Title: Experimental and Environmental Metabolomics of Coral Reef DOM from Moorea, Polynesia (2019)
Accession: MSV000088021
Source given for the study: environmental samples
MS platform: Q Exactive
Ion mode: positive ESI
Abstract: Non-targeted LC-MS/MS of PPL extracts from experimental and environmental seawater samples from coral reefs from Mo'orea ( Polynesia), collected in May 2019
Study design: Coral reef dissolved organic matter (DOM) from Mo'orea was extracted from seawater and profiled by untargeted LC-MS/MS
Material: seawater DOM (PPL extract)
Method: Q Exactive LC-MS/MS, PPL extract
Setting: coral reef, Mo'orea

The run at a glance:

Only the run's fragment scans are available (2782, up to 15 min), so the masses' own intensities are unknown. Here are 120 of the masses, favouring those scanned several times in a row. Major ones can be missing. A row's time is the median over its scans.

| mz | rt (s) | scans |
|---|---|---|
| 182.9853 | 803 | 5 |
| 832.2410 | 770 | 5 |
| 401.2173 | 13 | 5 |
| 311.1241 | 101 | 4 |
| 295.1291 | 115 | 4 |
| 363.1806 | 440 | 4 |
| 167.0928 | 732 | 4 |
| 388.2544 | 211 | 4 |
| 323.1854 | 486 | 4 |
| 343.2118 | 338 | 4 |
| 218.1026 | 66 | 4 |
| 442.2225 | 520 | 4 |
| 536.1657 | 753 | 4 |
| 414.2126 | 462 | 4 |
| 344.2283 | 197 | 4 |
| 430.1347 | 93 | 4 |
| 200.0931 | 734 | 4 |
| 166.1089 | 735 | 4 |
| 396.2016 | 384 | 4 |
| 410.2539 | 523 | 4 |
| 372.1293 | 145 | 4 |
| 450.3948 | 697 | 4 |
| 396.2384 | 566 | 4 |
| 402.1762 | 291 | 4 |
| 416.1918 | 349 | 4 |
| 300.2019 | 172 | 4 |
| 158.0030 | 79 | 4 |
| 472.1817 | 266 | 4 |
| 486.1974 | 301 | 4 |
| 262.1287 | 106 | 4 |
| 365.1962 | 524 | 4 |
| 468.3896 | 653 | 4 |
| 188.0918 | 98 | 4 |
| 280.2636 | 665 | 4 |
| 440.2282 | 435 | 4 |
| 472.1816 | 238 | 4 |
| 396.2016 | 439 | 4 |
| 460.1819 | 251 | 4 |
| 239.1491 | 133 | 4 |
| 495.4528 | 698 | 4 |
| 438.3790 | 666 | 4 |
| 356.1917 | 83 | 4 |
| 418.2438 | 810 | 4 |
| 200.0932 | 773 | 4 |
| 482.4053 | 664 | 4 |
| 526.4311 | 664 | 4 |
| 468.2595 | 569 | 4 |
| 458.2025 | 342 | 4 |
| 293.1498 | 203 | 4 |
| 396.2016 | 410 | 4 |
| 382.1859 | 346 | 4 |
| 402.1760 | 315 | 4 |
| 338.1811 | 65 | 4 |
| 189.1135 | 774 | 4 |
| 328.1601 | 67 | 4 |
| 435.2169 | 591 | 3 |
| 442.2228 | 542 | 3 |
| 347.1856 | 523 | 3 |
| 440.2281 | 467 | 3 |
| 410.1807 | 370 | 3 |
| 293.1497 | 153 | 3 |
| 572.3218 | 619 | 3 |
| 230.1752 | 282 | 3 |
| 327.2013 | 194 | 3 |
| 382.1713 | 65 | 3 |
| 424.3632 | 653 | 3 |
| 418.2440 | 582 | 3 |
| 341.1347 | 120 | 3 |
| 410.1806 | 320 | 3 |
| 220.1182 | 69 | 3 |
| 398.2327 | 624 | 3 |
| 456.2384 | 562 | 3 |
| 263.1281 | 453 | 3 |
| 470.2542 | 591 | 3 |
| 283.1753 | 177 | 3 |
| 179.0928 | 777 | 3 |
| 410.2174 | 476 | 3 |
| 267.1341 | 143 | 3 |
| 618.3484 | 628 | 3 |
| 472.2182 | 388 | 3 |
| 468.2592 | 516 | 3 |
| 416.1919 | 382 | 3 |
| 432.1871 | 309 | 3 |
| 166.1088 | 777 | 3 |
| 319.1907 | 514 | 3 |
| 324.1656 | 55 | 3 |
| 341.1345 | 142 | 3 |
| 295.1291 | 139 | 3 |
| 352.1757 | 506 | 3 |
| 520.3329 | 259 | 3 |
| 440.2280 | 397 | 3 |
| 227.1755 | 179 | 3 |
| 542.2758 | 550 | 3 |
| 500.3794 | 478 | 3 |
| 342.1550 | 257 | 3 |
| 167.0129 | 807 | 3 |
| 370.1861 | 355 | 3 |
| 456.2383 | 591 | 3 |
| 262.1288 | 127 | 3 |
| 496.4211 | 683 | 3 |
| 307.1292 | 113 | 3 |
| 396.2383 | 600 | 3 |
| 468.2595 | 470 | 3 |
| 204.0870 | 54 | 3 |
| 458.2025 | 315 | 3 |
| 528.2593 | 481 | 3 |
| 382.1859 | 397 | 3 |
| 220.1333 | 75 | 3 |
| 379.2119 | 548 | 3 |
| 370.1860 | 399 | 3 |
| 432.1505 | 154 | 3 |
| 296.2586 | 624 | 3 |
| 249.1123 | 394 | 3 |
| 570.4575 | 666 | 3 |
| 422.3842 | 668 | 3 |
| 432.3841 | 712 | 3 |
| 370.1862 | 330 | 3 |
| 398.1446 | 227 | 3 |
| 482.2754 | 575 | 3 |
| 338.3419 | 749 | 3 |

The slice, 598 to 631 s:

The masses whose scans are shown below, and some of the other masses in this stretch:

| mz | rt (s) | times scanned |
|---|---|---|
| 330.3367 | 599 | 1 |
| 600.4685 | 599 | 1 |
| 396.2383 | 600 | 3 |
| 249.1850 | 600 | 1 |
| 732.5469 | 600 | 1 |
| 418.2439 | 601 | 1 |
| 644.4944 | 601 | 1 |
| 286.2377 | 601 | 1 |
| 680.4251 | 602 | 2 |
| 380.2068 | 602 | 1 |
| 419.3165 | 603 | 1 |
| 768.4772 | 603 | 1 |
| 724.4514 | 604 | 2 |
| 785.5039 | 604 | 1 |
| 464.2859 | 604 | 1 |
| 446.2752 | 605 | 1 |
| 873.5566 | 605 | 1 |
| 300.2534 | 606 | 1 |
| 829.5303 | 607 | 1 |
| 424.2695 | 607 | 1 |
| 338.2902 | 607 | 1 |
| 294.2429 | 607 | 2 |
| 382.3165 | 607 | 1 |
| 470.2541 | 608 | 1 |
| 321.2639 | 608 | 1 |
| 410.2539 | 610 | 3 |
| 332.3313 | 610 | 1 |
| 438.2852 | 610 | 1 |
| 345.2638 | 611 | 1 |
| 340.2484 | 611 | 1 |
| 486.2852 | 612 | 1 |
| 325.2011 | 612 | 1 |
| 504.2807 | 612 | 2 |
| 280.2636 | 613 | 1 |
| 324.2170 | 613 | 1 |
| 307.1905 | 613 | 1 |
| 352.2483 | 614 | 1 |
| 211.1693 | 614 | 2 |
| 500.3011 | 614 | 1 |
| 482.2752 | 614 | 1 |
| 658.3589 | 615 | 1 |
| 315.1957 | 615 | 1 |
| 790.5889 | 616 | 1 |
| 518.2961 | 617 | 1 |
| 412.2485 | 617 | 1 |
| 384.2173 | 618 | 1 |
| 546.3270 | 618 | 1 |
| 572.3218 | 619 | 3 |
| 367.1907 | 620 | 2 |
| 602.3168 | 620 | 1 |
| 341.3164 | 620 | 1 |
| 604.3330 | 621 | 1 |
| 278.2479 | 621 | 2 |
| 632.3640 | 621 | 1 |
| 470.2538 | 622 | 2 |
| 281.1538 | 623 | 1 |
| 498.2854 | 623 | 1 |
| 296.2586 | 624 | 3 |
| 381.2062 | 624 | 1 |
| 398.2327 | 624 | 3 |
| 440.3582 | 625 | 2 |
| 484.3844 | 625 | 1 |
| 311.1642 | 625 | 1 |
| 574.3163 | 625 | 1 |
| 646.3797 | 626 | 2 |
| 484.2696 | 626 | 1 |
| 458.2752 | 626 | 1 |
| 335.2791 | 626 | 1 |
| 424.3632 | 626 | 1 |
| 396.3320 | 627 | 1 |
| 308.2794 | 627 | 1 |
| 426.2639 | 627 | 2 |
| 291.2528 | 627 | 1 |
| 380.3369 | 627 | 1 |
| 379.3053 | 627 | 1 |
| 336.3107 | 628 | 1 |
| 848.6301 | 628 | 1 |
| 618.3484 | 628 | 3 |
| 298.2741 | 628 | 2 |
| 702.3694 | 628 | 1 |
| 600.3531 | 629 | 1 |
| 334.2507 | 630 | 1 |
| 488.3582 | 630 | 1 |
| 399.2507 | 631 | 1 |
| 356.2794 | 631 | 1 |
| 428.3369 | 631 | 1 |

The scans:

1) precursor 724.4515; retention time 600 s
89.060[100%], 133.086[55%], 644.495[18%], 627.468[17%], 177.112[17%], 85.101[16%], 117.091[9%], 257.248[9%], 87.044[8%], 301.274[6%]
[M+NH4]+ of C32H66O14S; a weak lead is CCCCCCCCCCCCOCCOCCOCCOCCOCCOCCOCCOCCOCCOCCOS(=O)(=O)O or something close to it. Class: Organic sulfuric acids and derivatives.
Annotated peaks:
  85.101 C6H13+
  87.044 C4H7O2+
  89.060 C4H9O2+
  117.091 C6H13O2+
  133.086 C6H13O3+
  177.112 C8H17O4+
  257.248 C16H33O2+
  301.274 C18H37O3+
  627.468 C32H67O11+ (loss of H3NO3S)

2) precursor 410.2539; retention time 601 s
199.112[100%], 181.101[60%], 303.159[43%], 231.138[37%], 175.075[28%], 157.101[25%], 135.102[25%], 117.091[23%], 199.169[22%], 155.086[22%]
Likely formula C22H32O6 ([M+NH4]+, ion C22H36NO6+).
Annotated peaks:
  117.091 C6H13O2+
  135.102 C6H15O3+
  155.086 C12H11+
  157.101 C12H13+
  175.075 C11H11O2+
  181.101 C14H13+
  199.112 C14H15O+
  199.169 C12H23O2+
  231.138 C15H19O2+ (loss of C7H17NO4)

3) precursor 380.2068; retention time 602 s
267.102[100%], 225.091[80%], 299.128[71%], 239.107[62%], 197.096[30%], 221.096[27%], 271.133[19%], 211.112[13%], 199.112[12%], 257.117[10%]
Likely formula C20H26O6 ([M+NH4]+, ion C20H30NO6+).
Annotated peaks:
  197.096 C14H13O+
  199.112 C14H15O+ (loss of C6H15NO5)
  267.102 C17H15O3+
  271.133 C17H19O3+
  299.128 C18H19O4+

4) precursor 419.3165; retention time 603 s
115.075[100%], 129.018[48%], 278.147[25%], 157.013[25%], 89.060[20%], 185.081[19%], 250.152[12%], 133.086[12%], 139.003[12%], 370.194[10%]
Small ions: 157.013 C6H5O5+, 133.086 C6H13O3+, 129.018 C5H5O4+, 115.075 C6H11O2+, 89.060 C4H9O2+. Commonly read as 89.060 (polyethylene glycol unit), though other structures fit.

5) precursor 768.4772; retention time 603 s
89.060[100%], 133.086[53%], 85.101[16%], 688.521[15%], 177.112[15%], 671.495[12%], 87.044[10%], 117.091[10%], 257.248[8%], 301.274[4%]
Likely formula C34H70O15S ([M+NH4]+, ion C34H74NO15S+).
Annotated peaks:
  85.101 C6H13+
  87.044 C4H7O2+
  89.060 C4H9O2+
  117.091 C6H13O2+
  133.086 C6H13O3+
  177.112 C8H17O4+
  257.248 C16H33O2+
  301.274 C18H37O3+
  671.495 C34H71O12+ (loss of H3NO3S)
Structure candidates for C34H70O15S [M+NH4]+, most likely first:
  CCCCCCCCCCCCOCCOCCOCCOCCOCCOCCOCCOCCOCCOCCOCCOS(=O)(=O)O: 0.47
  none of these: 0.53

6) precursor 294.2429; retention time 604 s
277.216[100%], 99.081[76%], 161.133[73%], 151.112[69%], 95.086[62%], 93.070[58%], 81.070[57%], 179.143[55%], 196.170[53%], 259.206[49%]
Composition C18H32NO2+; not identified further.
Annotated peaks:
  81.070 C6H9+
  93.070 C7H9+
  95.086 C7H11+ (loss of C11H21NO2)
  99.081 C6H11O+ (loss of C12H21NO)
  151.112 C10H15O+ (loss of C8H17NO)
  161.133 C12H17+ (loss of C6H15NO2)
  179.143 C12H19O+ (loss of C6H13NO)
  196.170 C12H22NO+ (loss of C6H10O)
  259.206 C18H27O+ (loss of H2O + NH3)
  277.216 C18H29O2+ (loss of NH3)

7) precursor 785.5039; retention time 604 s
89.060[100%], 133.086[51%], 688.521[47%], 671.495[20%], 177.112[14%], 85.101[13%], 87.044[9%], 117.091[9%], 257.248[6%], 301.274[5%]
Ion formula probably C34H77N2O15S+. This ion alone may not settle the call.
Annotated peaks:
  85.101 C6H13+
  87.044 C4H7O2+
  89.060 C4H9O2+
  117.091 C6H13O2+
  133.086 C6H13O3+
  177.112 C8H17O4+
  257.248 C16H33O2+
  301.274 C18H37O3+

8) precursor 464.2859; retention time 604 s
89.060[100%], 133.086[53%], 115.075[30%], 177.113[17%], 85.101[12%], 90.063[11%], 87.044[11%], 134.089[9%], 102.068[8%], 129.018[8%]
Likely formula C22H38O9 ([M+NH4]+, ion C22H42NO9+). This scan alone may not settle the call.
Annotated peaks:
  85.101 C6H13+
  87.044 C4H7O2+
  89.060 C4H9O2+
  115.075 C6H11O2+
  129.018 C5H5O4+
  133.086 C6H13O3+
  177.113 C8H17O4+

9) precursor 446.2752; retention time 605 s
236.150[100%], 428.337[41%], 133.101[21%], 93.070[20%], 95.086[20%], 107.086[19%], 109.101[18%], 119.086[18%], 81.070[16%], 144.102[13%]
Ion formula probably C22H40NO8+. This scan alone may not settle the call.
Annotated peaks:
  81.070 C6H9+
  93.070 C7H9+
  95.086 C7H11+
  107.086 C8H11+
  109.101 C8H13+
  119.086 C9H11+
  133.101 C10H13+
  236.150 C10H22NO5+

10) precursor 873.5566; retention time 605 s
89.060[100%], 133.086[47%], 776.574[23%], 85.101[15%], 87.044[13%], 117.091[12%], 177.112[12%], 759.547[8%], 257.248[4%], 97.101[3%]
Small ions: 133.086 C6H13O3+, 117.091 C6H13O2+, 89.060 C4H9O2+, 87.044 C4H7O2+, 85.101 C6H13+. Commonly read as 133.086 (polyethylene glycol unit), 89.060 (polyethylene glycol unit), though other structures fit.

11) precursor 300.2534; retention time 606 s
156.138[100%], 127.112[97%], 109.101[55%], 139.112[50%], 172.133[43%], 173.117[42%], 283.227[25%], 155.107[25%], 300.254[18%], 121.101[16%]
Composition C17H34NO3+; not identified further.
Annotated peaks:
  109.101 C8H13+ (loss of C9H21NO3)
  121.101 C9H13+
  127.112 C8H15O+ (loss of C9H19NO2)
  139.112 C9H15O+ (loss of C8H19NO2)
  155.107 C9H15O2+ (loss of C8H19NO)
  156.138 C9H18NO+ (loss of C8H16O2)
  172.133 C9H18NO2+ (loss of C8H16O)
  173.117 C9H17O3+ (loss of C8H17N)
  283.227 C17H31O3+ (loss of NH3)
  300.254 C17H34NO3+ (precursor)

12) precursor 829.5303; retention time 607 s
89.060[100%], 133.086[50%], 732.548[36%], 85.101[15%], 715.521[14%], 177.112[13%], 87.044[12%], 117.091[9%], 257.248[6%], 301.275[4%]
Small ions: 133.086 C6H13O3+, 117.091 C6H13O2+, 89.060 C4H9O2+, 87.044 C4H7O2+, 85.101 C6H13+. Commonly read as 133.086 (polyethylene glycol unit), 89.060 (polyethylene glycol unit), though other structures fit.

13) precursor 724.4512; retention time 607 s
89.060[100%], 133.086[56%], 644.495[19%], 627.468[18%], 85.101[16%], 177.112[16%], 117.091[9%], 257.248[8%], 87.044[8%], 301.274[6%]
[M+NH4]+ of C32H66O14S; a weak lead is CCCCCCCCCCCCOCCOCCOCCOCCOCCOCCOCCOCCOCCOCCOS(=O)(=O)O or something close to it. Class: Organic sulfuric acids and derivatives.
Annotated peaks:
  85.101 C6H13+
  87.044 C4H7O2+
  89.060 C4H9O2+
  117.091 C6H13O2+
  133.086 C6H13O3+
  177.112 C8H17O4+
  257.248 C16H33O2+
  301.274 C18H37O3+
  627.468 C32H67O11+ (loss of H3NO3S)

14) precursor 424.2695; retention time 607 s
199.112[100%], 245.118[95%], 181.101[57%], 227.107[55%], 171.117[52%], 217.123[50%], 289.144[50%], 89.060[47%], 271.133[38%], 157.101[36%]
Likely formula C23H34O6 ([M+NH4]+, ion C23H38NO6+).
Annotated peaks:
  157.101 C12H13+
  171.117 C13H15+
  181.101 C14H13+
  199.112 C14H15O+
  217.123 C14H17O2+
  227.107 C15H15O2+

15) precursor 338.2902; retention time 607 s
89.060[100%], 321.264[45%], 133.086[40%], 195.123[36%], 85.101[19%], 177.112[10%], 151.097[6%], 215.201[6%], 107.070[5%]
Likely formula C17H36O5 ([M+NH4]+, ion C17H40NO5+). Class: Organooxygen compounds.
Annotated peaks:
  85.101 C6H13+
  107.070 C4H11O3+
  151.097 C6H15O4+ (loss of C11H25NO)
  195.123 C8H19O5+ (loss of C9H21N)
  321.264 C17H37O5+ (loss of NH3)
Structure candidates for C17H36O5 [M+NH4]+, most likely first:
  2-[2-[2-(2-nonoxyethoxy)ethoxy]ethoxy]ethanol, CCCCCCCCCOCCOCCOCCOCCO: 0.34
  2-[2-[2-[2-(7-methyloctoxy)ethoxy]ethoxy]ethoxy]ethanol, CC(C)CCCCCCOCCOCCOCCOCCO: 0.06
  none of these: 0.60

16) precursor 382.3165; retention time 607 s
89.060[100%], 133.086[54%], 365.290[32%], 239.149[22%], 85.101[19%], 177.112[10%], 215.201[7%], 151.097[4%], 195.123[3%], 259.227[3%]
Likely formula C19H40O6 ([M+NH4]+, ion C19H44NO6+). Class: Organooxygen compounds.
Annotated peaks:
  85.101 C6H13+
  89.060 C4H9O2+
  133.086 C6H13O3+
  151.097 C6H15O4+
  177.112 C8H17O4+
  239.149 C10H23O6+ (loss of C9H21N)
  365.290 C19H41O6+ (loss of NH3)

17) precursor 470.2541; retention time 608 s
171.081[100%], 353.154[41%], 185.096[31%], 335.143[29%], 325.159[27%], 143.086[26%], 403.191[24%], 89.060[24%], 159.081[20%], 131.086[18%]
Likely formula C27H32O6 ([M+NH4]+, ion C27H36NO6+).
Annotated peaks:
  131.086 C10H11+
  143.086 C11H11+
  159.081 C11H11O+
  171.081 C12H11O+
  185.096 C13H13O+
  325.159 C24H21O+
  353.154 C25H21O2+
  403.191 C26H27O4+

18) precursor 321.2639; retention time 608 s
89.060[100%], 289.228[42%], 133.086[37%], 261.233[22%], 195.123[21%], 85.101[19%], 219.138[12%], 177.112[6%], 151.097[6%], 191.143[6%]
Elutes with scan 15, and together they fit one molecule, C17H36O5, as [M+NH4]+ there and [M+H]+ here. That would make the ion C17H37O5+.
Annotated peaks:
  85.101 C6H13+
  151.097 C6H15O4+ (loss of C11H22O)
  195.123 C8H19O5+ (loss of C9H18)
Structure candidates for C17H36O5 [M+H]+, most likely first:
  2-[2-[2-(2-nonoxyethoxy)ethoxy]ethoxy]ethanol, CCCCCCCCCOCCOCCOCCOCCO: 0.19
  none of these: 0.81

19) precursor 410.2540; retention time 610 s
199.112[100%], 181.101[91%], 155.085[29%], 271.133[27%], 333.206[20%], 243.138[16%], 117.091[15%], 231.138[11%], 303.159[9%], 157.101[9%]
Likely formula C22H32O6 ([M+NH4]+, ion C22H36NO6+).
Annotated peaks:
  117.091 C6H13O2+
  155.085 C12H11+
  157.101 C12H13+
  181.101 C14H13+
  199.112 C14H15O+
  231.138 C15H19O2+ (loss of C7H17NO4)
  333.206 C20H29O4+ (loss of C2H7NO2)

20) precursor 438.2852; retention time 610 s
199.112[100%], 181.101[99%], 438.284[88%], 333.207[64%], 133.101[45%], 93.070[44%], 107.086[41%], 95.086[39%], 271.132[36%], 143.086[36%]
Likely formula C24H36O6 ([M+NH4]+, ion C24H40NO6+).
Annotated peaks:
  93.070 C7H9+
  95.086 C7H11+
  107.086 C8H11+
  133.101 C10H13+
  143.086 C11H11+
  181.101 C14H13+
  199.112 C14H15O+
  333.207 C20H29O4+ (loss of C4H11NO2)
  438.284 C24H40NO6+ (precursor)

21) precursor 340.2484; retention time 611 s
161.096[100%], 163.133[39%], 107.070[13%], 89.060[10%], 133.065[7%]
Composition C19H34NO4+; not identified further.
Annotated peaks:
  107.070 C4H11O3+
  133.065 C9H9O+
  161.096 C11H13O+
  163.133 C8H19O3+ (loss of C11H15NO)

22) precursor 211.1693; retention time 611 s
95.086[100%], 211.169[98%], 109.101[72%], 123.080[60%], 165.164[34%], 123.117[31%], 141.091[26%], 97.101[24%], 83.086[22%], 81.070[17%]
Likely formula C13H22O2 ([M+H]+, ion C13H23O2+).
Annotated peaks:
  81.070 C6H9+ (loss of C7H14O2)
  83.086 C6H11+ (loss of C7H12O2)
  95.086 C7H11+ (loss of C6H12O2)
  97.101 C7H13+ (loss of C6H10O2)
  109.101 C8H13+ (loss of C5H10O2)
  123.080 C8H11O+ (loss of C5H12O)
  123.117 C9H15+ (loss of C4H8O2)
  141.091 C8H13O2+ (loss of C5H10)
  165.164 C12H21+ (loss of CH2O2)
  211.169 C13H23O2+ (precursor)

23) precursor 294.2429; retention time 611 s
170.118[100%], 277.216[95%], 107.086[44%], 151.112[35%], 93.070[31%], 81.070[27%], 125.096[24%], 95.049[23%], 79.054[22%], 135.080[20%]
Composition C18H32NO2+; not identified further.
Annotated peaks:
  79.054 C6H7+
  81.070 C6H9+
  93.070 C7H9+
  95.049 C6H7O+ (loss of C12H25NO)
  107.086 C8H11+ (loss of C10H21NO2)
  125.096 C8H13O+ (loss of C10H19NO)
  135.080 C9H11O+ (loss of C9H21NO)
  151.112 C10H15O+ (loss of C8H17NO)
  170.118 C9H16NO2+ (loss of C9H16)
  277.216 C18H29O2+ (loss of NH3)

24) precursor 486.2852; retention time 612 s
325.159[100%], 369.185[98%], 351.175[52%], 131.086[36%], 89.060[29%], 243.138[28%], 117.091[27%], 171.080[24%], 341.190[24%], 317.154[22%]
Likely formula C28H36O6 ([M+NH4]+, ion C28H40NO6+).
Annotated peaks:
  117.091 C6H13O2+
  131.086 C10H11+
  171.080 C12H11O+
  243.138 C16H19O2+
  341.190 C25H25O+
  369.185 C26H25O2+

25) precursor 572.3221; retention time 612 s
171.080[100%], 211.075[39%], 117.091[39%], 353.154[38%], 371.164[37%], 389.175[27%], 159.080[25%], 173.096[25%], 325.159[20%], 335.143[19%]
Ion formula probably C32H46NO8+.
Annotated peaks:
  117.091 C6H13O2+
  159.080 C11H11O+
  171.080 C12H11O+
  173.096 C12H13O+
  211.075 C14H11O2+

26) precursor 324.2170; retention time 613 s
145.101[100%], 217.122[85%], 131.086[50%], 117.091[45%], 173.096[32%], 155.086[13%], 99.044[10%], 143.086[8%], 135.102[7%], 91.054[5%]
Composition C18H30NO4+; not identified further.
Annotated peaks:
  91.054 C7H7+
  99.044 C5H7O2+
  117.091 C6H13O2+
  131.086 C10H11+ (loss of C8H19NO4)
  135.102 C6H15O3+ (loss of C12H15NO)
  143.086 C11H11+
  145.101 C11H13+ (loss of C7H17NO4)
  155.086 C12H11+
  173.096 C12H13O+

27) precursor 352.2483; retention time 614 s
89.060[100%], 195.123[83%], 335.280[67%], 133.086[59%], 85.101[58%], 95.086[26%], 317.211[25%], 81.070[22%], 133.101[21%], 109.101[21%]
Likely formula C20H30O4 ([M+NH4]+, ion C20H34NO4+).
Annotated peaks:
  81.070 C6H9+
  85.101 C6H13+
  95.086 C7H11+
  109.101 C8H13+
  133.101 C10H13+
  317.211 C20H29O3+ (loss of H2O + NH3)

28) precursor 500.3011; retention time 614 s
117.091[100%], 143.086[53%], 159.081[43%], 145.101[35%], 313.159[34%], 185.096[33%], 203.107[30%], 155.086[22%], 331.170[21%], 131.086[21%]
Likely formula C29H38O6 ([M+NH4]+, ion C29H42NO6+).
Annotated peaks:
  117.091 C6H13O2+
  131.086 C10H11+
  143.086 C11H11+
  145.101 C11H13+
  155.086 C12H11+
  159.081 C11H11O+
  185.096 C13H13O+
  203.107 C13H15O2+

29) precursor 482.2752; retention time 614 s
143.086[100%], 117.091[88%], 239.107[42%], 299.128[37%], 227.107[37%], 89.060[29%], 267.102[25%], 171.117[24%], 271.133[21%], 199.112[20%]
Likely formula C25H36O8 ([M+NH4]+, ion C25H40NO8+).
Annotated peaks:
  89.060 C4H9O2+
  117.091 C6H13O2+
  143.086 C11H11+
  171.117 C13H15+
  199.112 C14H15O+
  227.107 C15H15O2+
  239.107 C16H15O2+

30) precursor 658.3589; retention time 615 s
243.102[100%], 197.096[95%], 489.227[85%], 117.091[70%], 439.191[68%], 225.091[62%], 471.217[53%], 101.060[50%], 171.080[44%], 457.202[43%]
Small ions: 117.091 C6H13O2+, 101.060 C5H9O2+.

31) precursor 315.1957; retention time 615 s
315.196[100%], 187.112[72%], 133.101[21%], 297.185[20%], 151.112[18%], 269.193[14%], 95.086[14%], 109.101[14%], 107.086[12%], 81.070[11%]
Composition C20H27O3+; not identified further.
Annotated peaks:
  81.070 C6H9+
  95.086 C7H11+
  107.086 C8H11+
  109.101 C8H13+
  133.101 C10H13+ (loss of C10H14O3)
  151.112 C10H15O+ (loss of C10H12O2)
  187.112 C13H15O+ (loss of C7H12O2)
  297.185 C20H25O2+ (loss of H2O)
  315.196 C20H27O3+ (precursor)
Structure candidates, most likely first:
  CC(C)(O)c1ccc2c(c1)C(O)CC1C(C)(C(=O)O)CCCC21C as [M+H-H2O]+: 0.08
  CC(C)c1ccc2c(c1)C(OO)CC1C(C)(C(=O)O)CCCC21C as [M+H-H2O]+: 0.07
  CC(C)c1ccc2c(c1)C(=O)CC1C(C)(C(=O)O)CCCC21C as [M+H]+: 0.06
  12-Oxograndiflorenic acid, C=C1CC23CCC4C(C)(C(=O)O)CCCC4(C)C2=CC(=O)C1C3 as [M+H]+: 0.05
  none of these: 0.74

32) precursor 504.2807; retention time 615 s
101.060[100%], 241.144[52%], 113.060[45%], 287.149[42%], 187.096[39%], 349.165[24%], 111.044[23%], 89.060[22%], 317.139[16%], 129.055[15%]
Likely formula C24H38O10 ([M+NH4]+, ion C24H42NO10+).
Annotated peaks:
  89.060 C4H9O2+
  101.060 C5H9O2+
  111.044 C6H7O2+
  113.060 C6H9O2+
  129.055 C6H9O3+
  187.096 C9H15O4+
  241.144 C13H21O4+
  287.149 C14H23O6+

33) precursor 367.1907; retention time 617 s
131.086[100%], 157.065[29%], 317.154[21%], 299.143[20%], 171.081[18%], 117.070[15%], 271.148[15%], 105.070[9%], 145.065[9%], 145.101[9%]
Composition C23H27O4+; not identified further.
Annotated peaks:
  105.070 C8H9+
  117.070 C9H9+
  131.086 C10H11+
  145.065 C10H9O+
  145.101 C11H13+
  157.065 C11H9O+
  171.081 C12H11O+ (loss of C11H16O3)
  271.148 C21H19+
  299.143 C22H19O+
  317.154 C22H21O2+

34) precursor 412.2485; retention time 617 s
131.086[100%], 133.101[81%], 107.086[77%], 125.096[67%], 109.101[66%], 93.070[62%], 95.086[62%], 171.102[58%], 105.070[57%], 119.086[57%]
Ion formula probably C25H34NO4+.
Annotated peaks:
  93.070 C7H9+
  95.086 C7H11+
  105.070 C8H9+
  107.086 C8H11+
  109.101 C8H13+
  119.086 C9H11+
  125.096 C8H13O+
  131.086 C10H11+
  133.101 C10H13+
  171.102 C9H15O3+

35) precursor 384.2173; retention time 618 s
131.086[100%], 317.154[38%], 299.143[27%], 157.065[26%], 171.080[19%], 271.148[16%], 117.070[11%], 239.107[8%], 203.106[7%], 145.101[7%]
Composition C23H30NO4+; not identified further.
Annotated peaks:
  117.070 C9H9+
  131.086 C10H11+
  145.101 C11H13+
  157.065 C11H9O+
  171.080 C12H11O+
  203.106 C13H15O2+ (loss of C10H15NO2)
  239.107 C16H15O2+ (loss of C7H15NO2)
  271.148 C21H19+
  299.143 C22H19O+
  317.154 C22H21O2+

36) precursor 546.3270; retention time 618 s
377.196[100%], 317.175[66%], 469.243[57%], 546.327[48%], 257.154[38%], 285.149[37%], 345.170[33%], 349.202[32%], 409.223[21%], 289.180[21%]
Ion formula probably C27H48NO10+.

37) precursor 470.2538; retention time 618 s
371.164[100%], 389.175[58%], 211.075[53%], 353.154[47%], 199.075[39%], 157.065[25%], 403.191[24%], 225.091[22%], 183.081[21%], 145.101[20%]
Likely formula C27H32O6 ([M+NH4]+, ion C27H36NO6+).
Annotated peaks:
  145.101 C11H13+
  157.065 C11H9O+
  183.081 C13H11O+
  199.075 C13H11O2+
  211.075 C14H11O2+
  225.091 C15H13O2+
  353.154 C25H21O2+
  371.164 C25H23O3+
  389.175 C25H25O4+
  403.191 C26H27O4+

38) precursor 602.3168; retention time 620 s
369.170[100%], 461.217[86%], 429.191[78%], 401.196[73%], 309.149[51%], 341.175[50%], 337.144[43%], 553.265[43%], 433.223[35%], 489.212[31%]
Unknown.

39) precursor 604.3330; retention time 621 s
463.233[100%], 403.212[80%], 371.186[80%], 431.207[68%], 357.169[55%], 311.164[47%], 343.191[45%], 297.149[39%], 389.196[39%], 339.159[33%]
No annotation.

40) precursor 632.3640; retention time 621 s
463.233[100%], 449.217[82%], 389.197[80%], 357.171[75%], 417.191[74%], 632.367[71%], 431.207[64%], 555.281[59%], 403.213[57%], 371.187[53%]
Composition C31H54NO12+; not identified further. This scan alone may not settle the call.

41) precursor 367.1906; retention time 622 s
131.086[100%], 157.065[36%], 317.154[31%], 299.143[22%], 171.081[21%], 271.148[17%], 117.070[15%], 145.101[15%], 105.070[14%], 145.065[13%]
Composition C23H27O4+; not identified further.
Annotated peaks:
  105.070 C8H9+
  117.070 C9H9+
  131.086 C10H11+
  145.065 C10H9O+
  145.101 C11H13+
  157.065 C11H9O+
  171.081 C12H11O+ (loss of C11H16O3)
  271.148 C21H19+
  299.143 C22H19O+
  317.154 C22H21O2+

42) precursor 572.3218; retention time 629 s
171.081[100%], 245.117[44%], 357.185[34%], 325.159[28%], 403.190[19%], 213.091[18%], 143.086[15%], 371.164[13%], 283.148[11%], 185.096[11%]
Likely formula C32H42O8 ([M+NH4]+, ion C32H46NO8+).
Annotated peaks:
  143.086 C11H11+
  171.081 C12H11O+
  185.096 C13H13O+
  213.091 C14H13O2+
  245.117 C15H17O3+
  283.148 C22H19+

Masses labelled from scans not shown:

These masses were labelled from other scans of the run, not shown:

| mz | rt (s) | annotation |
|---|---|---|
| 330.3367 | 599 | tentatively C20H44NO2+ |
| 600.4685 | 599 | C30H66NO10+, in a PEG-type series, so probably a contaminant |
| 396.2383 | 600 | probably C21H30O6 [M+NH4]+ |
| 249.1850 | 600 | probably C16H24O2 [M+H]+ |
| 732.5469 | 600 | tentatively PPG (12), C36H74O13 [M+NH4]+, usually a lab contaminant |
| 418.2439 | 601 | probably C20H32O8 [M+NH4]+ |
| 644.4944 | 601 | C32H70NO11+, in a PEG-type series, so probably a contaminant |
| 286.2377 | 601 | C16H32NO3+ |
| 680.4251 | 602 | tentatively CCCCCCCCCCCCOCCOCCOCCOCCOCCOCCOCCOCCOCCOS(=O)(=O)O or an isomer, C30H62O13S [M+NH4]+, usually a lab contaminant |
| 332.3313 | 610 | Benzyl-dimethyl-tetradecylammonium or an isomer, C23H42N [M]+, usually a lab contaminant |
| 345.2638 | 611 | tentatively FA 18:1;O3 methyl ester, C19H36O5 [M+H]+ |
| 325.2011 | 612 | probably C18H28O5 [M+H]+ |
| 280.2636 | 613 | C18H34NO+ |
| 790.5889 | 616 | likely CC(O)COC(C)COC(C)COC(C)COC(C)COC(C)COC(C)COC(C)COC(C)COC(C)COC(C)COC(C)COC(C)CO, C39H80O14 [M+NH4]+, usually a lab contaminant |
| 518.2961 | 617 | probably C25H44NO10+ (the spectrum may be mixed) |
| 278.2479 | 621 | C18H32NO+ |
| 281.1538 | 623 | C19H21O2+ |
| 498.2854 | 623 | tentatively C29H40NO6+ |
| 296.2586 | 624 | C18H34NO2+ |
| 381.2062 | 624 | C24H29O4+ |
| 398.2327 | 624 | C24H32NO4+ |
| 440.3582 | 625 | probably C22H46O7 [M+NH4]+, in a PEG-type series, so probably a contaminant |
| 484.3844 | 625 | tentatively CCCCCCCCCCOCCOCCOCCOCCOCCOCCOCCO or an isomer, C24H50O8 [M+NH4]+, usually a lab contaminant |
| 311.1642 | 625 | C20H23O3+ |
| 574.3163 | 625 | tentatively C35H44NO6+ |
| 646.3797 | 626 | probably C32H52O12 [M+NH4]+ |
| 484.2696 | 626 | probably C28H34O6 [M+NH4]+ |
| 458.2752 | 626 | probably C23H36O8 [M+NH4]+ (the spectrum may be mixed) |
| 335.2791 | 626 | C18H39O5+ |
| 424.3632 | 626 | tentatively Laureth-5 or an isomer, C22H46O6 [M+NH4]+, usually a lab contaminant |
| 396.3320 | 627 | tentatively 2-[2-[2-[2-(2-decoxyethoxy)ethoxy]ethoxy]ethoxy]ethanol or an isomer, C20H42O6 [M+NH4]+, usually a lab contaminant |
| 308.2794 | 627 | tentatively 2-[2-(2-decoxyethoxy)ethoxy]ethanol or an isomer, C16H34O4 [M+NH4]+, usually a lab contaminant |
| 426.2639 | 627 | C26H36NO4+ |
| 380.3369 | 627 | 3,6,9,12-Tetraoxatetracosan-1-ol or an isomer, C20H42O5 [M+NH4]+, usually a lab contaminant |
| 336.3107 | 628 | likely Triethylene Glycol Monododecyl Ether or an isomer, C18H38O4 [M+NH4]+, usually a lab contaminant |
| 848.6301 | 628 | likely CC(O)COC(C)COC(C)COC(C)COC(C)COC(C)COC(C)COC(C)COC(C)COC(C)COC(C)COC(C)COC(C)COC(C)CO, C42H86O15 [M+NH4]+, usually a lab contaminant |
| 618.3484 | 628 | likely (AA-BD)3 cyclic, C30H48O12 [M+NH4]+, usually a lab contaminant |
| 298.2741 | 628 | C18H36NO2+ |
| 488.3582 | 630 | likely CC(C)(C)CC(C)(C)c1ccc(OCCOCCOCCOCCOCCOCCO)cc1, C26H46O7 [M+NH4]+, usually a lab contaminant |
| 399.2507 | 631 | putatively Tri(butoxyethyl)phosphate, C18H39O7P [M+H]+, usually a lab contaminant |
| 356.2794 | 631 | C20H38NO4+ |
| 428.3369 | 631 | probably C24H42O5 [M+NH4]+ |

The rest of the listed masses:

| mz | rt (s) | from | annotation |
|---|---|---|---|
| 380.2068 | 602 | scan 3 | probably C20H26O6 [M+NH4]+ |
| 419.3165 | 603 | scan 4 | not assigned |
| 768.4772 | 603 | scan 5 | probably C34H70O15S [M+NH4]+, in a PEG-type series, so probably a contaminant |
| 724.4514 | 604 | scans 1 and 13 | tentatively CCCCCCCCCCCCOCCOCCOCCOCCOCCOCCOCCOCCOCCOCCOS(=O)(=O)O or an isomer, C32H66O14S [M+NH4]+, usually a lab contaminant |
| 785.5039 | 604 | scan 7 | tentatively C34H77N2O15S+ |
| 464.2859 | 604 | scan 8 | probably C22H38O9 [M+NH4]+ |
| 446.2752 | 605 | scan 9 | tentatively C22H40NO8+ |
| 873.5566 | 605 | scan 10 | not assigned |
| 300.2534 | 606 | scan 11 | C17H34NO3+ |
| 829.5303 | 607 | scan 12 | not assigned |
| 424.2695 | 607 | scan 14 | probably C23H34O6 [M+NH4]+ |
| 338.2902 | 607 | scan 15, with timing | probably [M+NH4]+ of the molecule that gives 321.2639 (C17H36O5) |
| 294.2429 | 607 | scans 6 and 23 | C18H32NO2+ |
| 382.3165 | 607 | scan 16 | probably C19H40O6 [M+NH4]+ |
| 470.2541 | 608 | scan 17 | probably C27H32O6 [M+NH4]+ |
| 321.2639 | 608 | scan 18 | probably C17H36O5 [M+H]+ |
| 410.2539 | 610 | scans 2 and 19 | probably C22H32O6 [M+NH4]+ |
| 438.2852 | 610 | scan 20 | probably C24H36O6 [M+NH4]+ |
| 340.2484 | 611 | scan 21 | C19H34NO4+ |
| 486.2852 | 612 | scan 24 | probably C28H36O6 [M+NH4]+ |
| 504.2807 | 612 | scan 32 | probably C24H38O10 [M+NH4]+ |
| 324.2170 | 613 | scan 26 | C18H30NO4+ |
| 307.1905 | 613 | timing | probably [M+H-H2O]+ of the molecule that gives 325.2011 (C18H28O5) |
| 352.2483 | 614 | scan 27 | probably C20H30O4 [M+NH4]+ |
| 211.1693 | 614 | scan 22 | probably C13H22O2 [M+H]+ |
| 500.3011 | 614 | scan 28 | probably C29H38O6 [M+NH4]+ |
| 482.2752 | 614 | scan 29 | probably C25H36O8 [M+NH4]+ |
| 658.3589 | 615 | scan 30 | not assigned |
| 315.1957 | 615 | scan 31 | C20H27O3+ |
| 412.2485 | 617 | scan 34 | tentatively C25H34NO4+ |
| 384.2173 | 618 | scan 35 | C23H30NO4+ |
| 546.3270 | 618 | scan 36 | tentatively C27H48NO10+ |
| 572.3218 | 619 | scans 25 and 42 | probably C32H42O8 [M+NH4]+ |
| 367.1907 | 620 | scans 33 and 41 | C23H27O4+ |
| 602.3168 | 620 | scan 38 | not assigned |
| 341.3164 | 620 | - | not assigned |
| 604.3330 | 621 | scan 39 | not assigned |
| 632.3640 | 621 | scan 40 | probably C31H54NO12+ |
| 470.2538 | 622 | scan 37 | probably C27H32O6 [M+NH4]+ |
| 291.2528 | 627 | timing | probably [M+H]+ of the molecule that gives 308.2794 (tentatively 2-[2-(2-decoxyethoxy)ethoxy]ethanol or an isomer), usually a lab contaminant |
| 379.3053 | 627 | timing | probably [M+H]+ of the molecule that gives 396.3320 (C20H42O6), usually a lab contaminant |
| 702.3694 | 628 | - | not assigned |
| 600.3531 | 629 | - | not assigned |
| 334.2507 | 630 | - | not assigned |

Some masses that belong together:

- At 608 s, 2 masses probably come from one molecule, C17H36O5: 321.2639 [M+H]+ and 338.2902 [M+NH4]+.
- At 612 s, 2 masses probably come from one molecule, C18H28O5: 325.2011 [M+H]+ and 307.1905 [M+H-H2O]+.
- At 627 s, 2 masses probably come from one molecule, tentatively 2-[2-[2-[2-(2-decoxyethoxy)ethoxy]ethoxy]ethoxy]ethanol or an isomer (C20H42O6), usually a lab contaminant: 396.3320 [M+NH4]+ and 379.3053 [M+H]+.
- At 627 s, 2 masses probably come from one molecule, tentatively 2-[2-(2-decoxyethoxy)ethoxy]ethanol or an isomer (C16H34O4), usually a lab contaminant: 308.2794 [M+NH4]+ and 291.2528 [M+H]+.